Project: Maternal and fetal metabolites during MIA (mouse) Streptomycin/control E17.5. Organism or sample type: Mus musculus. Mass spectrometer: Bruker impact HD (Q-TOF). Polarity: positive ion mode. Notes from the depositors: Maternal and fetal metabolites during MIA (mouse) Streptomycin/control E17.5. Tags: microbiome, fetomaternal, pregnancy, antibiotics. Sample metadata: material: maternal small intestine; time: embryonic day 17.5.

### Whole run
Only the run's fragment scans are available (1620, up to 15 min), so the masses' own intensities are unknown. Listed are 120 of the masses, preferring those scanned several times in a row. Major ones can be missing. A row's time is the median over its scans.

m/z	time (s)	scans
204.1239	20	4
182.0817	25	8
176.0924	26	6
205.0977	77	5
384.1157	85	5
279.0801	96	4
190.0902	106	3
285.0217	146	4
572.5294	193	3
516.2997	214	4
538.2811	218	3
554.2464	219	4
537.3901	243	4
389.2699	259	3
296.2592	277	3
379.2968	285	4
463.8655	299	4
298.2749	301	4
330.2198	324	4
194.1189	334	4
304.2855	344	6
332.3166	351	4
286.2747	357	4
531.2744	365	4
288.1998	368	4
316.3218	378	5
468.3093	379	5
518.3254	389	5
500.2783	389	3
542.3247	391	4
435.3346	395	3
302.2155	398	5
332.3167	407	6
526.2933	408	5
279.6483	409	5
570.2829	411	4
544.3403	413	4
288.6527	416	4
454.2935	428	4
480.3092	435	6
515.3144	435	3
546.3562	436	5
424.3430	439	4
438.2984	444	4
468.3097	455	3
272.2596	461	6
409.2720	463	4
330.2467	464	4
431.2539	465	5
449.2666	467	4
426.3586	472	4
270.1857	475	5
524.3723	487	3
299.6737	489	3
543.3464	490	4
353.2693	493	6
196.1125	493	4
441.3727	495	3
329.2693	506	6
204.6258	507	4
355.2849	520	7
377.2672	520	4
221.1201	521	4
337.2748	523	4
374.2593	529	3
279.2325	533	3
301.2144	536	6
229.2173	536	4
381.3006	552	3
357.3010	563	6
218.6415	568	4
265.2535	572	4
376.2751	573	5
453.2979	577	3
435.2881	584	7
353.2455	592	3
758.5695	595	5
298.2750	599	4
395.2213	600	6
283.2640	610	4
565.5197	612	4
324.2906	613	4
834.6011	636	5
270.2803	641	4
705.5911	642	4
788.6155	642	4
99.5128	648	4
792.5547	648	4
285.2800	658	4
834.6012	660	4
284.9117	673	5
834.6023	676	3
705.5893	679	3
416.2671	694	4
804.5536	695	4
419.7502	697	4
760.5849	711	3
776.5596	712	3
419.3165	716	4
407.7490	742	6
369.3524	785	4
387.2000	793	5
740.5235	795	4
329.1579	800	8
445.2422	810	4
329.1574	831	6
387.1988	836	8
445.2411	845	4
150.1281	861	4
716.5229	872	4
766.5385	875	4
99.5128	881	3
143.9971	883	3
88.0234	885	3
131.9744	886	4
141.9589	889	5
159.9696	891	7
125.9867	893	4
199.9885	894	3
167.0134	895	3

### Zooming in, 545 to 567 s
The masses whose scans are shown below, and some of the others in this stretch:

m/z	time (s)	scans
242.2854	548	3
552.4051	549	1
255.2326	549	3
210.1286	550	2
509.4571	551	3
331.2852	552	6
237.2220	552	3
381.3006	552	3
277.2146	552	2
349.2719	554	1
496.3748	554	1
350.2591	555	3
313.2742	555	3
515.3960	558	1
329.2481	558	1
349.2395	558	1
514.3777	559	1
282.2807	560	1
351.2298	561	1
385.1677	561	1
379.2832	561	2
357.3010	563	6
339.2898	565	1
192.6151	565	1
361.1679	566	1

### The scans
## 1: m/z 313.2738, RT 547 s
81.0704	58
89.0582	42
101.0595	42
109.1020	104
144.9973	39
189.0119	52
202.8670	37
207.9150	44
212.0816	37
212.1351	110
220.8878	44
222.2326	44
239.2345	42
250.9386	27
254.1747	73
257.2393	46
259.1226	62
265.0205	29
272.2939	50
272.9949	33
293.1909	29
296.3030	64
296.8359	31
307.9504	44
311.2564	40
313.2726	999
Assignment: Tentative composition C19H37O3+.

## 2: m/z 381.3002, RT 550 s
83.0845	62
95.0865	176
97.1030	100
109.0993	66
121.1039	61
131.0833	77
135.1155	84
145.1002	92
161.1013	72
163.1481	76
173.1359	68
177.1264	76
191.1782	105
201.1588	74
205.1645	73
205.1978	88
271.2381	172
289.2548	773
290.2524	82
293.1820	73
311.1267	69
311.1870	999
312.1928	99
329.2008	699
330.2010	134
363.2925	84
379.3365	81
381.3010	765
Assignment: Tentative composition C23H41O4+. A better scan would help confirm this. Much of the strong signal is not assigned to this ion.

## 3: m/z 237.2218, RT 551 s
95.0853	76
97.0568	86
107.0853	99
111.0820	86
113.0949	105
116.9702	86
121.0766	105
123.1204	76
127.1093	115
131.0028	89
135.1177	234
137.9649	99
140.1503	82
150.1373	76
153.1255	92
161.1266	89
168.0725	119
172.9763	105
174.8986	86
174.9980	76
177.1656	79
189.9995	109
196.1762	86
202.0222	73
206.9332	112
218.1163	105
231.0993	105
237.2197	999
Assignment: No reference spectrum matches. No confident formula. Low-mass fragments fit 135.1177 C10H15+, 107.0853 C8H11+, 95.0853 C7H11+.

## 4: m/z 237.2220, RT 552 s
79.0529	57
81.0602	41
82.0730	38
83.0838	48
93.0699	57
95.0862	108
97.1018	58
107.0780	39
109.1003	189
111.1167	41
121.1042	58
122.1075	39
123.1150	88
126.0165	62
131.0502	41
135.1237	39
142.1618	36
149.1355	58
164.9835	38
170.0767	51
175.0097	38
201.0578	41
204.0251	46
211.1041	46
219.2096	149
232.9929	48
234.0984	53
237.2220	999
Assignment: Ion formula C16H29O+; adduct and structure open.

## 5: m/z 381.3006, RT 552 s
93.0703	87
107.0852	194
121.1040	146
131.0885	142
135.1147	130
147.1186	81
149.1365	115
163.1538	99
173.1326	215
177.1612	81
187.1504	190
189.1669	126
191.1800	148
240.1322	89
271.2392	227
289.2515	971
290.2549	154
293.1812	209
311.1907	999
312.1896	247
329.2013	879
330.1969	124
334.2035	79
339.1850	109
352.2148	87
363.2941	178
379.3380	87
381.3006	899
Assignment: Tentative composition C23H41O4+. A better scan would help confirm this. Much of the strong signal is not assigned to this ion.

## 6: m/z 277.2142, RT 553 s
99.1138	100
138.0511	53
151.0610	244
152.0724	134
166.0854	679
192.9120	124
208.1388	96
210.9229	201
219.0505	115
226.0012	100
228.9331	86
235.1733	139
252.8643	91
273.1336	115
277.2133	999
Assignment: Ion formula C16H30NaO2+; adduct and structure open. This ion alone may not settle the call. Much of the strong signal is not assigned to this ion.

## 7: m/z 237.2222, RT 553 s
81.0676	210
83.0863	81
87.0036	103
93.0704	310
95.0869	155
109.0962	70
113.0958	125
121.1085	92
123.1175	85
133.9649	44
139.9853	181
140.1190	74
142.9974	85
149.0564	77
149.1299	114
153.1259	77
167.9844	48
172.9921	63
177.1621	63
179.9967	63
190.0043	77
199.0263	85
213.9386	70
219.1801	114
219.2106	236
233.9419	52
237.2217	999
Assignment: C16H29O+; most likely C16H28O as [M+H]+. No structure assigned.

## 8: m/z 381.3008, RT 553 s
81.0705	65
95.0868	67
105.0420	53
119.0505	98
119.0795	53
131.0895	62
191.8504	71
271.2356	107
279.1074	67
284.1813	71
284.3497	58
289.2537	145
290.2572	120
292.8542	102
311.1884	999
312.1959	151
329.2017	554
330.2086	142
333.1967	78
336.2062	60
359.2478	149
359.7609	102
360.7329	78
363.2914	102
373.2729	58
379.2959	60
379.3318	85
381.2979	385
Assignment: Tentative composition C23H41O4+. A better scan would help confirm this. Much of the strong signal is not assigned to this ion.

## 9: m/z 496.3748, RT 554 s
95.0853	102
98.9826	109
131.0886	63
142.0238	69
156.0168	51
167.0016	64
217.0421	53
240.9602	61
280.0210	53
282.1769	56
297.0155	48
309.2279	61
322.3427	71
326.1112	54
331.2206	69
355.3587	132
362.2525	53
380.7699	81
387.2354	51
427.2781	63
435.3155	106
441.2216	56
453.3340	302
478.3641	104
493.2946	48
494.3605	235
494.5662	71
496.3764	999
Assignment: Tentative composition C25H55NO6P+. A better scan would help confirm this.

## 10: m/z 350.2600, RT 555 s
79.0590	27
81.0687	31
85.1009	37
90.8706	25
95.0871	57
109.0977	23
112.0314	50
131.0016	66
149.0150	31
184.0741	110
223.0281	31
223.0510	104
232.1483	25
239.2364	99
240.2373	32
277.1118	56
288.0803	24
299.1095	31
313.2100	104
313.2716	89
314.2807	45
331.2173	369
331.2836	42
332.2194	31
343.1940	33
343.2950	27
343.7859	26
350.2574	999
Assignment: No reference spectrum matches. Formula candidates: C23H32N3+, score 0.11. Low-mass fragments fit 85.1009 C6H13+.

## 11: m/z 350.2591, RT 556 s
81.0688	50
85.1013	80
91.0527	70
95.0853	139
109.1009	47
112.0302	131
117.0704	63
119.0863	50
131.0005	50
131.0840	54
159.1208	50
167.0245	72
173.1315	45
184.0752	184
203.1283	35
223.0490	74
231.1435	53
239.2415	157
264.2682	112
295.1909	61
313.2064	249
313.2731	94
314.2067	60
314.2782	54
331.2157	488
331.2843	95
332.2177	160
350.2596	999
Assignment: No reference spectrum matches. No confident formula. Low-mass fragments fit 119.0863 C9H11+, 117.0704 C9H9+, 109.1009 C8H13+, 95.0853 C7H11+, 85.1013 C6H13+.

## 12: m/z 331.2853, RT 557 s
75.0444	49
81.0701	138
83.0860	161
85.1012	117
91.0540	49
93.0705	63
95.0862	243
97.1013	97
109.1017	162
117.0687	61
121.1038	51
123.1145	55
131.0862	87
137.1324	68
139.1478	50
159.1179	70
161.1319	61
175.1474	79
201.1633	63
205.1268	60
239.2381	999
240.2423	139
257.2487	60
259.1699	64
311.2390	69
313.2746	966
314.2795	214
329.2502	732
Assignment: Tentatively the lipid MG 16:0 (C19H38O4, [M+H]+).
Assigned peaks: 75.0444: C3H7O2+ | 81.0701: C6H9+ | 83.0860: C6H11+ | 85.1012: C6H13+ | 91.0540: C7H7+ | 93.0705: C7H9+ | 95.0862: C7H11+ | 97.1013: C7H13+ | 109.1017: C8H13+ | 131.0862: C10H11+ | 137.1324: C10H17+ | 139.1478: C10H19+ (C9H20O4 lost) | 159.1179: C12H15+ | 161.1319: C12H17+ | 175.1474: C13H19+ | 239.2381: C16H31O+ (C3H8O3 lost) | 257.2487: C16H33O2+ (C3H6O2 lost) | 313.2746: C19H37O3+ (H2O lost)

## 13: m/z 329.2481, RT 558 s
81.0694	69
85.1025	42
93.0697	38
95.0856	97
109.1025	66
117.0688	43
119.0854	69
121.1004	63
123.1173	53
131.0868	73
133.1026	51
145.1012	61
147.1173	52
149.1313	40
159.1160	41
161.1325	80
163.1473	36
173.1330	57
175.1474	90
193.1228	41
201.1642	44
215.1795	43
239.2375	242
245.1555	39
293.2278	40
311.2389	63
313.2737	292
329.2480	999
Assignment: Ion formula C22H33O2+; adduct and structure open.
Assigned peaks: 81.0694: C6H9+ | 93.0697: C7H9+ | 95.0856: C7H11+ | 119.0854: C9H11+ | 121.1004: C9H13+ | 123.1173: C9H15+ | 145.1012: C11H13+ (C11H20O2 lost) | 147.1173: C11H15+ (C11H18O2 lost) | 161.1325: C12H17+ (C10H16O2 lost) | 173.1330: C13H17+ (C9H16O2 lost) | 175.1474: C13H19+ (C9H14O2 lost) | 193.1228: C12H17O2+ (C10H16 lost) | 201.1642: C15H21+ (C7H12O2 lost) | 215.1795: C16H23+ (C6H10O2 lost) | 293.2278: C22H29+ (2 H2O lost) | 311.2389: C22H31O+ (H2O lost) | 329.2480: precursor

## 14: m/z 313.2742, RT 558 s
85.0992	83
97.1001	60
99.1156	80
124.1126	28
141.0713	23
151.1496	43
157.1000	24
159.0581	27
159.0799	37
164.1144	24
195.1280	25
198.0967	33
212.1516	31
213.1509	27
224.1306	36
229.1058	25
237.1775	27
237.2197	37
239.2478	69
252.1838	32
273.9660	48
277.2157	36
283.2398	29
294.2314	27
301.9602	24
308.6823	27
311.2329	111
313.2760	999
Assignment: Ion formula C19H37O3+; adduct and structure open. A better scan would help confirm this.

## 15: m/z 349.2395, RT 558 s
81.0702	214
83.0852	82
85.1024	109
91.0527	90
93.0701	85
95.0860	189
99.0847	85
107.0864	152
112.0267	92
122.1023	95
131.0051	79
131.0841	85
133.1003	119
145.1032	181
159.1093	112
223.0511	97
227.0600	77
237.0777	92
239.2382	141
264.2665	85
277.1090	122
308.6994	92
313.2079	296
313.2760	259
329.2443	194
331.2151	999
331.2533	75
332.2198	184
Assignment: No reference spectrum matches. No confident formula. Low-mass fragments fit 107.0864 C8H11+, 95.0860 C7H11+, 93.0701 C7H9+, 83.0852 C6H11+, 81.0702 C6H9+.

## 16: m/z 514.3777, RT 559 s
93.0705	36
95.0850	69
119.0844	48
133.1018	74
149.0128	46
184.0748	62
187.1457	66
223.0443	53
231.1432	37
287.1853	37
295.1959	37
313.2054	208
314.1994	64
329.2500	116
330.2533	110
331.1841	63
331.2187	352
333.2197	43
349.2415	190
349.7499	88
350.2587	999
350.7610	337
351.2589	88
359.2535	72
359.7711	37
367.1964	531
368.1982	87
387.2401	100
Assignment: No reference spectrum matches. No confident formula. Low-mass fragments fit 133.1018 C10H13+, 95.0850 C7H11+.

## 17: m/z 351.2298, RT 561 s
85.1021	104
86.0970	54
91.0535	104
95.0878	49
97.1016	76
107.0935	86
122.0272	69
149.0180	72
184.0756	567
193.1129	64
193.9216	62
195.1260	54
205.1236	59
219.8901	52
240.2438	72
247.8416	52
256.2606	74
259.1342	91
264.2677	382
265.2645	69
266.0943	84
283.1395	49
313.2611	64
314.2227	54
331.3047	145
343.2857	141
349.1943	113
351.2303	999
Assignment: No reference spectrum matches. No confident formula. Low-mass fragments fit 97.1016 C7H13+, 86.0970 C5H12N+, 85.1021 C6H13+.

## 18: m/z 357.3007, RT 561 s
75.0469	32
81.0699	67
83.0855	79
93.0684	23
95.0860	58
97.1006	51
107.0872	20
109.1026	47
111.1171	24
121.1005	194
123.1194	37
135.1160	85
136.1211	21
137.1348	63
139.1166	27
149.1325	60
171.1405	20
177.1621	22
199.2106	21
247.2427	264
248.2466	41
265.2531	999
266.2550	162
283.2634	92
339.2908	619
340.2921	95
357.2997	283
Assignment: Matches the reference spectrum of MG 18:1: C21H40O4, ion [M+H]+. (monoacylglycerol).
Assigned peaks: 81.0699: C6H9+ | 83.0855: C6H11+ | 95.0860: C7H11+ | 97.1006: C7H13+ | 111.1171: C8H15+ | 121.1005: C9H13+ | 149.1325: C11H17+ | 247.2427: C18H31+ | 265.2531: C18H33O+ (C3H8O3 lost) | 283.2634: C18H35O2+ (C3H6O2 lost) | 339.2908: C21H39O3+ (H2O lost) | 357.2997: precursor

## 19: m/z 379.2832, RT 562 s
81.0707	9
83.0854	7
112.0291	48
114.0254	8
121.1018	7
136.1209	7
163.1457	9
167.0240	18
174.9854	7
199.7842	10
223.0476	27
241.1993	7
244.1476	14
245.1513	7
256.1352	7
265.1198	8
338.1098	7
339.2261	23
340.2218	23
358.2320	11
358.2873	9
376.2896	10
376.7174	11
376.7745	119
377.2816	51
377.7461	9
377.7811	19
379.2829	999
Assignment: Elutes with scan 18, and together they fit one molecule, C21H40O4, as [M+H]+ there and [M+Na]+ here. That would make the ion C21H40NaO4+.

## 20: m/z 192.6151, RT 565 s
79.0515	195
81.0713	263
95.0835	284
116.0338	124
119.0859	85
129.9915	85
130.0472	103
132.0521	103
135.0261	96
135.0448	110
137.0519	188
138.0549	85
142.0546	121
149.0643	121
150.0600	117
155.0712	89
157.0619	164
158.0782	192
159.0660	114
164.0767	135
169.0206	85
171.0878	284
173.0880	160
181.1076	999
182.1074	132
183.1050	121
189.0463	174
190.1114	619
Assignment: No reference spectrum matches. No confident formula.

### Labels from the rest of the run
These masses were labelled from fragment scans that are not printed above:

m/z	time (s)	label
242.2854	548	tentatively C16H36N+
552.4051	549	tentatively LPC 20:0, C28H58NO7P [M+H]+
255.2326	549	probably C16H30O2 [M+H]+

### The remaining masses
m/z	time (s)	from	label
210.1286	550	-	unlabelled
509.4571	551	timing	probably [2M+H]+ of the molecule that gives 255.2326 (C16H30O2)
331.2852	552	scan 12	tentatively MG 16:0, C19H38O4 [M+H]+
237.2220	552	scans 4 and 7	probably C16H28O [M+H]+
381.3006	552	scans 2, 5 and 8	tentatively C23H41O4+ (the spectrum may be mixed)
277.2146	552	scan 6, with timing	probably [M+Na]+ of the molecule that gives 255.2326 (C16H30O2)
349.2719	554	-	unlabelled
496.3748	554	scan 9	tentatively C25H55NO6P+
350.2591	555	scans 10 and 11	unlabelled
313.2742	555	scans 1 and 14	tentatively C19H37O3+
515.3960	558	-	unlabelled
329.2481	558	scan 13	C22H33O2+
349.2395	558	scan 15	unlabelled
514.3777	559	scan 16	unlabelled
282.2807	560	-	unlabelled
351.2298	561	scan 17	unlabelled
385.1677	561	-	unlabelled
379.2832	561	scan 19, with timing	probably [M+Na]+ of the molecule that gives 357.3010 (putatively MG 18:1)
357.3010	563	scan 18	putatively MG 18:1, C21H40O4 [M+H]+
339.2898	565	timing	probably [M+H-H2O]+ of the molecule that gives 357.3010 (putatively MG 18:1)
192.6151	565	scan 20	unlabelled
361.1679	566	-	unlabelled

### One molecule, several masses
- At 549 s, 3 masses probably come from one molecule, C16H30O2: 255.2326 [M+H]+, 277.2146 [M+Na]+ and 509.4571 [2M+H]+.
- At 563 s, 3 masses probably come from one molecule, putatively MG 18:1 (C21H40O4): 357.3010 [M+H]+, 379.2832 [M+Na]+ and 339.2898 [M+H-H2O]+.